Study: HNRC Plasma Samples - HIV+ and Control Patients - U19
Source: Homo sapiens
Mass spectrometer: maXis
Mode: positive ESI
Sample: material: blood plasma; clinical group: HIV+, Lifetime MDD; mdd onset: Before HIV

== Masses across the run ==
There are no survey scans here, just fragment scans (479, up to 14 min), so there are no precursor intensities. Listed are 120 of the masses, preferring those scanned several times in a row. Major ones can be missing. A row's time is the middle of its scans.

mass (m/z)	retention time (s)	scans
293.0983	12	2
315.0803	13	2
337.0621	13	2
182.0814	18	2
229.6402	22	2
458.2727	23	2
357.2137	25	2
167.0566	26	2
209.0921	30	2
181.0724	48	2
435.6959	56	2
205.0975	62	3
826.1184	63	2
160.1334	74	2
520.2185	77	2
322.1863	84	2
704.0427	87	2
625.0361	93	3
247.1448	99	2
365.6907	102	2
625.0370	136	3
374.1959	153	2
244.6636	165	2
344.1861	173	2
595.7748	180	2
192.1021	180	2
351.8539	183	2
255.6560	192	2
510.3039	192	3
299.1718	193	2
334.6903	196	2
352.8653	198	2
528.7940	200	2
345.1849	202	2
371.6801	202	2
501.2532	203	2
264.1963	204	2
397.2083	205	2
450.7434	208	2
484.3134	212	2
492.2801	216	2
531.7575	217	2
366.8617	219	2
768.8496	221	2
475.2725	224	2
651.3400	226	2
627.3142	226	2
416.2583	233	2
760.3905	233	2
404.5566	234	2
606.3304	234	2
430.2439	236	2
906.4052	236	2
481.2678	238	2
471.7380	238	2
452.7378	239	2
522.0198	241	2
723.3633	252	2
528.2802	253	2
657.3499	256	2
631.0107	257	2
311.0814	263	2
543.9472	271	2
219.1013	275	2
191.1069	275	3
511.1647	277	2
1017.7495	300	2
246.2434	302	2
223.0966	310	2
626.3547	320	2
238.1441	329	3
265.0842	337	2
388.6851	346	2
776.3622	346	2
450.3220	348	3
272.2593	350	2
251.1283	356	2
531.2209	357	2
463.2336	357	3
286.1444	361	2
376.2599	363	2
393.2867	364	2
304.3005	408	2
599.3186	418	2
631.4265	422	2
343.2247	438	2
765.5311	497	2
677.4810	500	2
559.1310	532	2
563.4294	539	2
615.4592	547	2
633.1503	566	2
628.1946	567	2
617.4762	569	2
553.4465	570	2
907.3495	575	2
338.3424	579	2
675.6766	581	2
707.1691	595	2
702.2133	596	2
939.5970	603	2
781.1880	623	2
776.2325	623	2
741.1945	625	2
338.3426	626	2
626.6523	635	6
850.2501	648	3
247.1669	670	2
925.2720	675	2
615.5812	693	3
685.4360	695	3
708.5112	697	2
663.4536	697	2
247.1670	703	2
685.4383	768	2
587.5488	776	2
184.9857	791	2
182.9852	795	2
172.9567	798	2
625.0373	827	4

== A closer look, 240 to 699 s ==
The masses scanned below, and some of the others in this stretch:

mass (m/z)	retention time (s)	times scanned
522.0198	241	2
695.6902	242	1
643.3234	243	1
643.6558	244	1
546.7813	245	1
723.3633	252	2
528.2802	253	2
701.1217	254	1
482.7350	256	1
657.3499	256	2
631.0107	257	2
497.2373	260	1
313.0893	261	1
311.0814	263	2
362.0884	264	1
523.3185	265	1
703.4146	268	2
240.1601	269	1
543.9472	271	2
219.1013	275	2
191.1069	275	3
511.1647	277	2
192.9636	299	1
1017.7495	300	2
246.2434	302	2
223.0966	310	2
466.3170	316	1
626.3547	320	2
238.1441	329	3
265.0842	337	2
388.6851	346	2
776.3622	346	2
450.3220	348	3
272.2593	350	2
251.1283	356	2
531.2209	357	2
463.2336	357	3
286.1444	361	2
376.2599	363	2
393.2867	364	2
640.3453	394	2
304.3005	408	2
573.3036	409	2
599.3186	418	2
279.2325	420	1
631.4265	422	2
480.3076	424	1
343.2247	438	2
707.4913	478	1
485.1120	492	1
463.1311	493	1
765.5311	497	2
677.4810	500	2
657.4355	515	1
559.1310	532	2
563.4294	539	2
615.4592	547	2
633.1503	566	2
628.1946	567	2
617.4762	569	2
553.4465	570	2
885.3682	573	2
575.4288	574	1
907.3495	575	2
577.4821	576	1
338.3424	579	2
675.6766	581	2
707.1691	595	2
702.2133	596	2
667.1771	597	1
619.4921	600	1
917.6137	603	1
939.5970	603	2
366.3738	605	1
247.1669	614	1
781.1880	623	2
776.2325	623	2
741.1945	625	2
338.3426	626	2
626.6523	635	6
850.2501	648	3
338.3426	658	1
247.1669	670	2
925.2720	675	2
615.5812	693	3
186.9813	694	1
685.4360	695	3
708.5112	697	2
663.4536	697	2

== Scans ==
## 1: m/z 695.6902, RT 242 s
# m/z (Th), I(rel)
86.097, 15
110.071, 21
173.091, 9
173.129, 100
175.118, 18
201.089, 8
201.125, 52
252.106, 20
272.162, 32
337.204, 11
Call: By mass alone: 173.129 C8H17N2O2+, 110.071 C5H8N3+, 86.097 C5H12N+. Commonly read as 110.071 (histidine immonium), 86.097 (leucine or isoleucine immonium), though other structures fit. No confident formula. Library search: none.

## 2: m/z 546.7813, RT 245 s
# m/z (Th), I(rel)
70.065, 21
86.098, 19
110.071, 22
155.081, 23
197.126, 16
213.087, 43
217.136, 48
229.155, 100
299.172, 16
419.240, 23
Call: By mass alone: 110.071 C5H8N3+, 70.065 C4H8N+. Commonly read as 110.071 (histidine immonium), 70.065 (proline immonium), though other structures fit. No confident formula. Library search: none.

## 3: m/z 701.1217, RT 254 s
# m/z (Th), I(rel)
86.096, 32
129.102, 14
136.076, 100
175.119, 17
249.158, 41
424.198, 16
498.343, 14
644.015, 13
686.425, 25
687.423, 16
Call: By mass alone: 136.076 C8H10NO+, 129.102 C6H13N2O+. Commonly read as 136.076 (tyrosine immonium), though other structures fit. No confident formula. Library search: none.

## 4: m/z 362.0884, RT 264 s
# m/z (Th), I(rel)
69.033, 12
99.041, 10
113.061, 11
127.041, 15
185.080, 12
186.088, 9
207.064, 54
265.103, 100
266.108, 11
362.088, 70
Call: topiramate, CC1(C)OC2COC3(COS(N)(=O)=O)OC(C)(C)OC3C2O1 or a close isomer (C12H21NO8S, [M+Na]+).

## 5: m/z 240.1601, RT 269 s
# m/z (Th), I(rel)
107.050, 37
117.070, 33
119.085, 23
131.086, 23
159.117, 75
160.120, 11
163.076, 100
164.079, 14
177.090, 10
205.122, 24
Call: [M+NH4]+ of C13H18O3; best candidate, uncertain: 2-Hydroxyibuprofen, CC(C(=O)O)c1ccc(CC(C)(C)O)cc1. Likely class: Phenylpropanoic acids.
Peak formulas, by exact mass:
  205.122 C13H17O2+ (loss of H2O + NH3)
  163.076 C10H11O2+
  159.117 C12H15+
  131.086 C10H11+
  119.085 C9H11+ (loss of C4H11NO3)
  117.070 C9H9+
  107.050 C7H7O+ (loss of C6H15NO2)
Ranked candidates for C13H18O3 [M+NH4]+:
  2-Hydroxyibuprofen, CC(C(=O)O)c1ccc(CC(C)(C)O)cc1 (65%)
  3-Hydroxyibuprofen, CC(CO)Cc1ccc(C(C)C(=O)O)cc1 (4%)
  1-Hydroxyibuprofen, CC(C(=O)O)c1ccc(C(O)C(C)C)cc1 (4%)
  other (27%)

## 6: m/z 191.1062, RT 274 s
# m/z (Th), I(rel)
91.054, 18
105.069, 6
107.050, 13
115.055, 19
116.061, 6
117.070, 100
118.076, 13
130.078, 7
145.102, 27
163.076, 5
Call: Ion formula C12H15O2+; adduct and structure open.
Peak formulas, by exact mass:
  163.076 C10H11O2+ (loss of C2H4)
  145.102 C11H13+ (loss of CH2O2)
  117.070 C9H9+ (loss of C3H6O2)
  115.055 C9H7+ (loss of C3H8O2)
  107.050 C7H7O+ (loss of C5H8O)
  105.069 C8H9+ (loss of C4H6O2)
  91.054 C7H7+ (loss of C5H8O2)

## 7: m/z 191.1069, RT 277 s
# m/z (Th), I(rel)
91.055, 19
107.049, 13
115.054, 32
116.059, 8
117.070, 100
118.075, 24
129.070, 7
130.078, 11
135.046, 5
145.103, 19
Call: Ion formula C12H15O2+; adduct and structure open.
Peak formulas, by exact mass:
  130.078 C10H10+•
  129.070 C10H9+ (loss of C2H6O2)
  117.070 C9H9+ (loss of C3H6O2)
  115.054 C9H7+ (loss of C3H8O2)
  107.049 C7H7O+ (loss of C5H8O)
  91.055 C7H7+ (loss of C5H8O2)

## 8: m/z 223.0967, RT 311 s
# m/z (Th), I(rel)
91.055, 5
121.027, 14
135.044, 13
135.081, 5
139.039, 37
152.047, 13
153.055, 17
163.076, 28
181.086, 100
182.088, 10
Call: Ion formula C12H15O4+; adduct and structure open.
Peak formulas, by exact mass:
  181.086 C10H13O3+ (loss of C2H2O)
  163.076 C10H11O2+ (loss of C2H4O2)
  153.055 C8H9O3+ (loss of C4H6O)
  152.047 C8H8O3+•
  139.039 C7H7O3+ (loss of C5H8O)
  135.081 C9H11O+ (loss of C3H4O3)
  135.044 C8H7O2+ (loss of C4H8O2)
  91.055 C7H7+ (loss of C5H8O4)

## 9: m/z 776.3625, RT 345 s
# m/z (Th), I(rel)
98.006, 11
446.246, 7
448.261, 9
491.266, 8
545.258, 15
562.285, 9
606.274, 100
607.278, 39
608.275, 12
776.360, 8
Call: [M+H]+ of C40H53N7O5S2: Cobicistat, CC(C)c1nc(CN(C)C(=O)NC(CCN2CCOCC2)C(=O)NC(CCC(Cc2ccccc2)NC(=O)OCc2cncs2)Cc2ccccc2)cs1. Likely class: Carboxylic acids and derivatives.
Peak formulas, by exact mass:
  776.360 C40H54N7O5S2+ (precursor)
  606.274 C32H40N5O5S+ (loss of C8H14N2S)
  98.006 C4H4NS+ (piece *Cc1cncs1)
Ranked candidates for C40H53N7O5S2 [M+H]+:
  Cobicistat, CC(C)c1nc(CN(C)C(=O)NC(CCN2CCOCC2)C(=O)NC(CCC(Cc2ccccc2)NC(=O)OCc2cncs2)Cc2ccccc2)cs1 (93%)
  other (7%)

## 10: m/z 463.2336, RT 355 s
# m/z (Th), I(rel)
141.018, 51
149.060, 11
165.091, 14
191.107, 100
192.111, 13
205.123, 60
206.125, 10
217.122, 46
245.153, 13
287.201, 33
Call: Ion formula C25H35O8+; adduct and structure open.
Peak formulas, by exact mass:
  287.201 C19H27O2+ (loss of C6H8O6)
  245.153 C16H21O2+
  217.122 C14H17O2+
  205.123 C13H17O2+
  191.107 C12H15O2+
  165.091 C10H13O2+
  149.060 C9H9O2+
  141.018 C6H5O4+

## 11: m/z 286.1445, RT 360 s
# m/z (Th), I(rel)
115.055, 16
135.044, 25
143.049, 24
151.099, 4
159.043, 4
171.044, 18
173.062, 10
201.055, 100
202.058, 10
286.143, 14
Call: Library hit: Piperine; C17H19NO3; [M+H]+; O=C(C=CC=Cc1ccc2c(c1)OCO2)N1CCCCC1. A positional isomer or stereoisomer could give the same spectrum. Class: Alkaloids and derivatives.
Peak formulas, by exact mass:
  286.143 C17H20NO3+ (precursor)
  201.055 C12H9O3+ (piece *C(=O)C=CC=Cc1ccc2c(c1)OCO2)
  171.044 C11H7O2+ (loss of C6H13NO)
  143.049 C10H7O+ (loss of C7H13NO2)
  135.044 C8H7O2+ (loss of C9H13NO)
  115.055 C9H7+ (loss of C8H13NO3)

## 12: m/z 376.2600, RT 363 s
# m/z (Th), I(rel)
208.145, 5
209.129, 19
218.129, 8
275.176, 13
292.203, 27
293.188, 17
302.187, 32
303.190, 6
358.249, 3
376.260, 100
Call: Ion formula C21H34N3O3+; adduct and structure open.
Peak formulas, by exact mass:
  376.260 C21H34N3O3+ (precursor)
  358.249 C21H32N3O2+ (loss of H2O)
  302.187 C17H24N3O2+ (loss of C4H10O)
  292.203 C16H26N3O2+ (loss of C5H8O)
  275.176 C16H23N2O2+ (loss of C5H11NO)
  218.129 C12H16N3O+ (loss of C9H18O2)
  209.129 C11H17N2O2+ (loss of C10H17NO)
  208.145 C11H18N3O+ (loss of C10H16O2)

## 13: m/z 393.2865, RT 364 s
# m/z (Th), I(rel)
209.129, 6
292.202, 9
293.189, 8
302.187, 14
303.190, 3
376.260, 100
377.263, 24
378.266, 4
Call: [M+NH4]+ of C21H33N3O3; best candidate, uncertain: CC(C)(C)C(=O)Nc1cc(NC(=O)C(C)(C)C)cc(NC(=O)C(C)(C)C)c1.
Peak formulas, by exact mass:
  376.260 C21H34N3O3+ (loss of NH3)
  302.187 C19H26O3+•
  292.202 C16H26N3O2+ (loss of C5H11NO)
  209.129 C11H17N2O2+ (loss of C10H20N2O)
Ranked candidates for C21H33N3O3 [M+NH4]+:
  CC(C)(C)C(=O)Nc1cc(NC(=O)C(C)(C)C)cc(NC(=O)C(C)(C)C)c1 (67%)
  N-[3,5-bis(2-methylbutanoylamino)phenyl]-2-methylbutanamide, CCC(C)C(=O)Nc1cc(NC(=O)C(C)CC)cc(NC(=O)C(C)CC)c1 (5%)
  other (28%)

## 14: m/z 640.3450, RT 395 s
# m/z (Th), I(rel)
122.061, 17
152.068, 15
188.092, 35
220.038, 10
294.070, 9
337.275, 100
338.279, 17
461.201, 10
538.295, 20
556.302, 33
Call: Ion C29H55NO12P+, likely [M+H]+ of C29H54NO12P; structure open. Likely class: Glycerophospholipids.
Peak formulas, by exact mass:
  556.302 C28H47NO8P+
  337.275 C21H37O3+
  188.092 C8H14NO4+
  122.061 C7H8NO+
Ranked candidates for C29H54NO12P [M+H]+:
  CCCCCC=CCC=CCCCCCCCC(=O)OCC(O)COP(=O)(O)OCCNCC1(O)OCC(O)C(O)C1O (44%)
  CCCCCC=CCC=CCCCCCCCC(=O)OC(CO)COP(=O)(O)OCCNCC1(O)OCC(O)C(O)C1O (27%)
  Hexosyl LPE 18:2, CCCCCC=CCC=CCCCCCCCC(=O)OC(CO)COP(=O)(O)OCCNC1OC(CO)C(O)C(O)C1O (6%)
  other (23%)

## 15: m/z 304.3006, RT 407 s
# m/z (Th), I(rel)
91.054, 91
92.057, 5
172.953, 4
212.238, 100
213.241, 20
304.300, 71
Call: Benzododecinium, CCCCCCCCCCCC[N+](C)(C)Cc1ccccc1 or a close isomer (C21H38N, [M]+). Likely class: Benzene and substituted derivatives.
Peak formulas, by exact mass:
  304.300 C21H38N+ (precursor)
  212.238 C14H30N+ (loss of C7H8)
  91.054 C7H7+

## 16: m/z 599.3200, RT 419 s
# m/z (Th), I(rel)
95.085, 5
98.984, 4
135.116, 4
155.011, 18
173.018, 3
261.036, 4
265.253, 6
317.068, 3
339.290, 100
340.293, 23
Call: Ion C27H52O12P+, likely [M+H]+ of C27H51O12P; structure open. Likely class: Glycerophospholipids.
Peak formulas, by exact mass:
  339.290 C21H39O3+
  265.253 C18H33O+
  155.011 C3H8O5P+
  98.984 H4O4P+
  95.085 C7H11+

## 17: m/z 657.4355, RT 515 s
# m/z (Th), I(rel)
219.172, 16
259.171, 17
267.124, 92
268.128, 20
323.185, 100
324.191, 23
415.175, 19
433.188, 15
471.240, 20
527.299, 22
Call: [M+H]+ of C39H60O8; best candidate, uncertain: CC(C)(C)c1cc(CCC(=O)OCC(CO)(CO)COC(=O)CCc2cc(C(C)(C)C)c(O)c(C(C)(C)C)c2)cc(C(C)(C)C)c1O.

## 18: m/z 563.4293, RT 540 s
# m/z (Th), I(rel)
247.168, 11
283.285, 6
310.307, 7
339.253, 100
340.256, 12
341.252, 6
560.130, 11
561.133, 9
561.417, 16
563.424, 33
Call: Ion C32H60NaO6+, likely [M+Na]+ of C32H60O6; structure open. A better scan would help confirm this.
Peak formulas, by exact mass:
  339.253 C20H35O4+
  247.168 C14H24NaO2+

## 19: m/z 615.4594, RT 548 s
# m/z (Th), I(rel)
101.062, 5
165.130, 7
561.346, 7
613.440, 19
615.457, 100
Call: Ion formula probably C36H64NaO6+. A better scan would help confirm this.

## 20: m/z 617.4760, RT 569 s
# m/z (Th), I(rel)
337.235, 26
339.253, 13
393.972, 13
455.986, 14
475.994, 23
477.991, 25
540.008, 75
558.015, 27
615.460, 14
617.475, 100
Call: Ion formula probably C36H66NaO6+. A better scan would help confirm this. Much of the strong signal is not assigned to this ion.

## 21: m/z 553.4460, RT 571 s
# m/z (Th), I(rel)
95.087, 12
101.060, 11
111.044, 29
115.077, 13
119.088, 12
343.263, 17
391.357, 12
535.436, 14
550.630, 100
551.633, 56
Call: Losses from the precursor: H2O to 535.436. By mass alone: 111.044 C6H7O2+, 101.060 C5H9O2+. No confident formula. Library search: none.

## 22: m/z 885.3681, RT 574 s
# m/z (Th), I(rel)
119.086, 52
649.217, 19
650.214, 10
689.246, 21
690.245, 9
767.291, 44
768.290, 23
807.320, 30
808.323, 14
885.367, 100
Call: [M+H]+ of C53H58O8P2; best candidate, uncertain: CC(C)(c1ccccc1)c1ccc(OP2(=O)OCC3(CO2)COP(=O)(Oc2ccc(C(C)(C)c4ccccc4)cc2C(C)(C)c2ccccc2)OC3)c(C(C)(C)c2ccccc2)c1.
Peak formulas, by exact mass:
  885.367 C53H59O8P2+ (precursor)
  807.320 C47H53O8P2+ (loss of C6H6)
  768.290 C51H46O3P2+•
  690.245 C45H40O3P2+•
  689.246 C45H38O5P+
  650.214 C42H36O3P2+•
  119.086 C9H11+
Ranked candidates for C53H58O8P2 [M+H]+:
  CC(C)(c1ccccc1)c1ccc(OP2(=O)OCC3(CO2)COP(=O)(Oc2ccc(C(C)(C)c4ccccc4)cc2C(C)(C)c2ccccc2)OC3)c(C(C)(C)c2ccccc2)c1 (55%)
  other (45%)

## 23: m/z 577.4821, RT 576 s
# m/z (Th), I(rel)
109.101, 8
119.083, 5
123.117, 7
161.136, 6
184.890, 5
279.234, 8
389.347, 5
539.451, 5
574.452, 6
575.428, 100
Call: Ion formula probably C36H65O5+. A better scan would help confirm this. Much of the strong signal is not assigned to this ion.

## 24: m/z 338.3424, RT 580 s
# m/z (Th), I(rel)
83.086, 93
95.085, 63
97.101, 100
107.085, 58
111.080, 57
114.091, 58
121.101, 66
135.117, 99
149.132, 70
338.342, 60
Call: Ion formula C22H44NO+; adduct and structure open. Likely class: Fatty Acyls.
Peak formulas, by exact mass:
  338.342 C22H44NO+ (precursor)
  149.132 C11H17+
  135.117 C10H15+
  121.101 C9H13+
  114.091 C6H12NO+
  111.080 C7H11O+
  107.085 C8H11+
  97.101 C7H13+
  95.085 C7H11+
  83.086 C6H11+

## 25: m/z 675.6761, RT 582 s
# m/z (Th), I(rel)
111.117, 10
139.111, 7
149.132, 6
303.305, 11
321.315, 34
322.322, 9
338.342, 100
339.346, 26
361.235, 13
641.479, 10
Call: Ion formula C44H87N2O2+; adduct and structure open.
Peak formulas, by exact mass:
  338.342 C22H44NO+
  321.315 C22H41O+
  303.305 C22H39+
  149.132 C11H17+
  139.111 C9H15O+
  111.117 C8H15+

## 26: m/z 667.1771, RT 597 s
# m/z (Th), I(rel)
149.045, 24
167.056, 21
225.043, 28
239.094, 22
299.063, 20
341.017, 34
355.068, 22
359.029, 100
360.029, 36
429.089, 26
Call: Reads as siloxane background ion.

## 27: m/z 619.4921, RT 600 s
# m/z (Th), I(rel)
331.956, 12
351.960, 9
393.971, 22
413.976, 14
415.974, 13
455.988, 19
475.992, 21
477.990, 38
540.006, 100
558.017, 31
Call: Ion formula probably C36H68NaO6+. Another ion of the same compound would help confirm this. Much of the strong signal is not assigned to this ion.

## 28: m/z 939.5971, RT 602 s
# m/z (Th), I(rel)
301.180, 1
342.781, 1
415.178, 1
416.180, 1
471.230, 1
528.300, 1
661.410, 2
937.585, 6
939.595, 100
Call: Ion formula probably C49H89NaO13P+. A better scan would help confirm this.

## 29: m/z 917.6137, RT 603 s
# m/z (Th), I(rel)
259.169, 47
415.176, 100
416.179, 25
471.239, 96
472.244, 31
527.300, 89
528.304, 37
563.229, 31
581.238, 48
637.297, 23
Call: Likely CC(C)(C)c1cc(CCC(=O)OCC(CO)(COC(=O)CCc2cc(C(C)(C)C)c(O)c(C(C)(C)C)c2)COC(=O)CCc2cc(C(C)(C)C)c(O)c(C(C)(C)C)c2)cc(C(C)(C)C)c1O (C56H84O10, [M+H]+).
Peak formulas, by exact mass:
  581.238 C32H37O10+
  563.229 C32H35O9+
  527.300 C31H43O7+
  471.239 C27H35O7+
  415.176 C23H27O7+
  259.169 C17H23O2+
Ranked candidates for C56H84O10 [M+H]+:
  CC(C)(C)c1cc(CCC(=O)OCC(CO)(COC(=O)CCc2cc(C(C)(C)C)c(O)c(C(C)(C)C)c2)COC(=O)CCc2cc(C(C)(C)C)c(O)c(C(C)(C)C)c2)cc(C(C)(C)C)c1O (72%)
  other (28%)

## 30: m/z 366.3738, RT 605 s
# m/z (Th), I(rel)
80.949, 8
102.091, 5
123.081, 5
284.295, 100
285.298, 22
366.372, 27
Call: Tentatively N-cyclohexyloctadecanamide, CCCCCCCCCCCCCCCCCC(=O)NC1CCCCC1 or a related isomer (C24H47NO, [M+H]+).
Peak formulas, by exact mass:
  366.372 C24H48NO+ (precursor)
  284.295 C18H38NO+ (loss of C6H10)
  123.081 C8H11O+
  102.091 C5H12NO+

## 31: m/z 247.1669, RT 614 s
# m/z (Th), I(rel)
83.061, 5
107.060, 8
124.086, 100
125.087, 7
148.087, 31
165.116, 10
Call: Ion formula probably C12H19N6+.
Peak formulas, by exact mass:
  148.087 C8H10N3+ (loss of C4H9N3)
  124.086 C6H10N3+ (loss of C6H9N3)
  107.060 C6H7N2+ (loss of C6H12N4)

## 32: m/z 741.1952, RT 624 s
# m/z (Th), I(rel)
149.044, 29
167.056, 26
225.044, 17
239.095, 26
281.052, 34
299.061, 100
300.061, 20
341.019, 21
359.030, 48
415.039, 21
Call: By mass alone: 149.044 C5H9O5+. No confident formula. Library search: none.

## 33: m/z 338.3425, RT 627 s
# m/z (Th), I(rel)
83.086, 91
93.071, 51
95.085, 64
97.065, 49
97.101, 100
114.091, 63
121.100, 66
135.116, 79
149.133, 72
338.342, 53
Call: Ion C22H44NO+, likely [M+H]+ of C22H43NO; structure open. Likely class: Fatty Acyls.
Peak formulas, by exact mass:
  338.342 C22H44NO+ (precursor)
  149.133 C11H17+
  135.116 C10H15+
  121.100 C9H13+
  114.091 C6H12NO+
  97.101 C7H13+
  97.065 C6H9O+
  95.085 C7H11+
  93.071 C7H9+
  83.086 C6H11+

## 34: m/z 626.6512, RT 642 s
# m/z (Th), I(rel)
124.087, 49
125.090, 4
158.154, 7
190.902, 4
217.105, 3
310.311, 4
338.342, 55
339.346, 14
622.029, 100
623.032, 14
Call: By mass alone: 158.154 C9H20NO+, 124.087 C6H10N3+. No confident formula. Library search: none.

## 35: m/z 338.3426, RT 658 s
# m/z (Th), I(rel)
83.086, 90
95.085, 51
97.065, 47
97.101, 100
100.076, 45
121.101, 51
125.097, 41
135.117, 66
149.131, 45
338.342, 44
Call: Ion C22H44NO+, likely [M+H]+ of C22H43NO; structure open. Likely class: Fatty Acyls.
Peak formulas, by exact mass:
  338.342 C22H44NO+ (precursor)
  135.117 C10H15+
  125.097 C8H13O+
  121.101 C9H13+
  100.076 C5H10NO+
  97.101 C7H13+
  97.065 C6H9O+
  95.085 C7H11+
  83.086 C6H11+

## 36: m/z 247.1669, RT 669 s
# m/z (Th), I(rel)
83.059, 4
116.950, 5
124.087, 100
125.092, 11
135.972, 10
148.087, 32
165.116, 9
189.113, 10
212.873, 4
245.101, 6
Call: Ion formula probably C12H19N6+.
Peak formulas, by exact mass:
  189.113 C10H13N4+ (loss of C2H6N2)
  148.087 C8H10N3+ (loss of C4H9N3)
  124.087 C6H10N3+ (loss of C6H9N3)
  83.059 C4H7N2+ (loss of C8H12N4)

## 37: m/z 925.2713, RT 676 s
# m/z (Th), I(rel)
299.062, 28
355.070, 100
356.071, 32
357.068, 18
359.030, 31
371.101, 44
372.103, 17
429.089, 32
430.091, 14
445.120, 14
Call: Reads as siloxane background ion.

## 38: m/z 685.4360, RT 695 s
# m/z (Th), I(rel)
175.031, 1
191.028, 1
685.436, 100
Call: Ion formula C42H63NaO4P+; adduct and structure open. Another ion of the same compound would help confirm this.

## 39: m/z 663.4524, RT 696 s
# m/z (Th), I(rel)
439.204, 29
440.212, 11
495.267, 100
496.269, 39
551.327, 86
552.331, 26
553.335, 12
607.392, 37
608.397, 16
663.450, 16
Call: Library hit: Tris(2,4-di-tert-butylphenyl)phosphate; C42H63O4P; [M+H]+; c1(C(C)(C)C)ccc(OP(=O)(Oc2ccc(C(C)(C)C)cc2C(C)(C)C)Oc2ccc(C(C)(C)C)cc2C(C)(C)C)c(C(C)(C)C)c1.
Peak formulas, by exact mass:
  663.450 C42H64O4P+ (precursor)
  607.392 C38H56O4P+ (loss of C4H8)
  551.327 C34H48O4P+ (loss of C8H16)
  495.267 C30H40O4P+ (loss of C12H24)
  440.212 C26H33O4P+•
  439.204 C26H32O4P+

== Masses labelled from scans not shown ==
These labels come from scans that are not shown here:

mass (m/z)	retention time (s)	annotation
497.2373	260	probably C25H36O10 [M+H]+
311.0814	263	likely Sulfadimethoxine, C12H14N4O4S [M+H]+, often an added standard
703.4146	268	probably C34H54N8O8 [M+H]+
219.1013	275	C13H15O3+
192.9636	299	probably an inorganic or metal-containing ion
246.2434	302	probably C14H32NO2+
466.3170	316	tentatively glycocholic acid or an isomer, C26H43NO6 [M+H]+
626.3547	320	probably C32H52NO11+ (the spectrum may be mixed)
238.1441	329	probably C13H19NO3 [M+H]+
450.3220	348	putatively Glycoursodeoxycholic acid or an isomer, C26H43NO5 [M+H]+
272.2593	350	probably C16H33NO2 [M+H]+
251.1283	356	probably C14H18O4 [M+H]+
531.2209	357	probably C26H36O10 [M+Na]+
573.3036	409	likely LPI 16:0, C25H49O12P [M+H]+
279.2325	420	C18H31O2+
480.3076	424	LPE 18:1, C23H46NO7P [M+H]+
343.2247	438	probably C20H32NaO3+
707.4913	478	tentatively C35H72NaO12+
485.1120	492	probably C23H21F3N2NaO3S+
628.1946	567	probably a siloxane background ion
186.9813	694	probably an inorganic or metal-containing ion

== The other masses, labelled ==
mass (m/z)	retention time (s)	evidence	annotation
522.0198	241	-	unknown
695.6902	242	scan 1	unknown
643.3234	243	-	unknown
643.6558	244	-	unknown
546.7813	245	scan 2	unknown
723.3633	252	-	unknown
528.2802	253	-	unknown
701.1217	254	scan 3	unknown
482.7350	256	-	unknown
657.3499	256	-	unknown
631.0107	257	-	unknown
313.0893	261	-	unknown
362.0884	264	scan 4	likely topiramate or an isomer, C12H21NO8S [M+Na]+
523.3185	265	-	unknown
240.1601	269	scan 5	tentatively 2-Hydroxyibuprofen, C13H18O3 [M+NH4]+
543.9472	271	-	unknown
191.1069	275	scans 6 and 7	C12H15O2+
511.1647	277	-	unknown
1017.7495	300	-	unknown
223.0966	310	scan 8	C12H15O4+
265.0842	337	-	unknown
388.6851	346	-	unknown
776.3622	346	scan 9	Cobicistat, C40H53N7O5S2 [M+H]+
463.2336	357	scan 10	C25H35O8+
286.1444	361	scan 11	putatively Piperine, C17H19NO3 [M+H]+
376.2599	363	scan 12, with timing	probably [M+H]+ of the molecule that gives 393.2867 (C21H33N3O3), usually a lab contaminant
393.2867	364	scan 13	tentatively CC(C)(C)C(=O)Nc1cc(NC(=O)C(C)(C)C)cc(NC(=O)C(C)(C)C)c1, C21H33N3O3 [M+NH4]+, usually a lab contaminant
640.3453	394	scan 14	probably C29H54NO12P [M+H]+
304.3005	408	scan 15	Benzododecinium or an isomer, C21H38N [M]+, usually a lab contaminant
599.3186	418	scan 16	probably C27H51O12P [M+H]+
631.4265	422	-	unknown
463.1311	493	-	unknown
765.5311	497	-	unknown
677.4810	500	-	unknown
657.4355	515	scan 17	tentatively CC(C)(C)c1cc(CCC(=O)OCC(CO)(CO)COC(=O)CCc2cc(C(C)(C)C)c(O)c(C(C)(C)C)c2)cc(C(C)(C)C)c1O, C39H60O8 [M+H]+, usually a lab contaminant
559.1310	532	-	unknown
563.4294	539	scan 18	probably C32H60O6 [M+Na]+
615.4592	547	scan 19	tentatively C36H64NaO6+
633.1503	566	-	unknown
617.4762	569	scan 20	tentatively C36H66NaO6+ (the spectrum may be mixed)
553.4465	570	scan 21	unknown
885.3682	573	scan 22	tentatively CC(C)(c1ccccc1)c1ccc(OP2(=O)OCC3(CO2)COP(=O)(Oc2ccc(C(C)(C)c4ccccc4)cc2C(C)(C)c2ccccc2)OC3)c(C(C)(C)c2ccccc2)c1, C53H58O8P2 [M+H]+, usually a lab contaminant
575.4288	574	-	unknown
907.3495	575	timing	probably [M+Na]+ of the molecule that gives 885.3682 (C53H58O8P2), usually a lab contaminant
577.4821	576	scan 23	tentatively C36H65O5+ (the spectrum may be mixed)
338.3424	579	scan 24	C22H44NO+
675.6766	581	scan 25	C44H87N2O2+
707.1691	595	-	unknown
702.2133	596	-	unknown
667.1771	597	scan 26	probably a siloxane background ion
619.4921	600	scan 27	tentatively C36H68NaO6+ (the spectrum may be mixed)
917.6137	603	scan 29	likely CC(C)(C)c1cc(CCC(=O)OCC(CO)(COC(=O)CCc2cc(C(C)(C)C)c(O)c(C(C)(C)C)c2)COC(=O)CCc2cc(C(C)(C)C)c(O)c(C(C)(C)C)c2)cc(C(C)(C)C)c1O, C56H84O10 [M+H]+, usually a lab contaminant
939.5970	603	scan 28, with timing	tentatively C49H89NaO13P+, though it may just be [M+Na]+ of the molecule that gives 917.6137 (C56H84O10), usually a lab contaminant
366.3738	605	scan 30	tentatively N-cyclohexyloctadecanamide or an isomer, C24H47NO [M+H]+, usually a lab contaminant
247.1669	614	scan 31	tentatively C12H19N6+
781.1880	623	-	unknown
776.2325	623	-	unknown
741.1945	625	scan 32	unknown
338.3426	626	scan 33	probably C22H43NO [M+H]+
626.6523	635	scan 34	unknown
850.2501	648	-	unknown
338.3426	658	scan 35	probably C22H43NO [M+H]+
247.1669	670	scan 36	tentatively C12H19N6+
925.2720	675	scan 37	probably a siloxane background ion
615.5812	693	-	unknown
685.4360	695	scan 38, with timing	probably [M+Na]+ of the molecule that gives 663.4536 (putatively Tris(2,4-di-tert-butylphenyl)phosphate), usually a lab contaminant
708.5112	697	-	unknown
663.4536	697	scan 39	putatively Tris(2,4-di-tert-butylphenyl)phosphate, C42H63O4P [M+H]+, usually a lab contaminant

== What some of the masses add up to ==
- At 364 s, 2 masses probably come from one molecule, tentatively CC(C)(C)C(=O)Nc1cc(NC(=O)C(C)(C)C)cc(NC(=O)C(C)(C)C)c1 (C21H33N3O3), usually a lab contaminant: 393.2867 [M+NH4]+ and 376.2599 [M+H]+.
- At 573 s, 2 masses probably come from one molecule, tentatively CC(C)(c1ccccc1)c1ccc(OP2(=O)OCC3(CO2)COP(=O)(Oc2ccc(C(C)(C)c4ccccc4)cc2C(C)(C)c2ccccc2)OC3)c(C(C)(C)c2ccccc2)c1 (C53H58O8P2), usually a lab contaminant: 885.3682 [M+H]+ and 907.3495 [M+Na]+.
- At 697 s, 2 masses probably come from one molecule, putatively Tris(2,4-di-tert-butylphenyl)phosphate (C42H63O4P), usually a lab contaminant: 663.4536 [M+H]+ and 685.4360 [M+Na]+.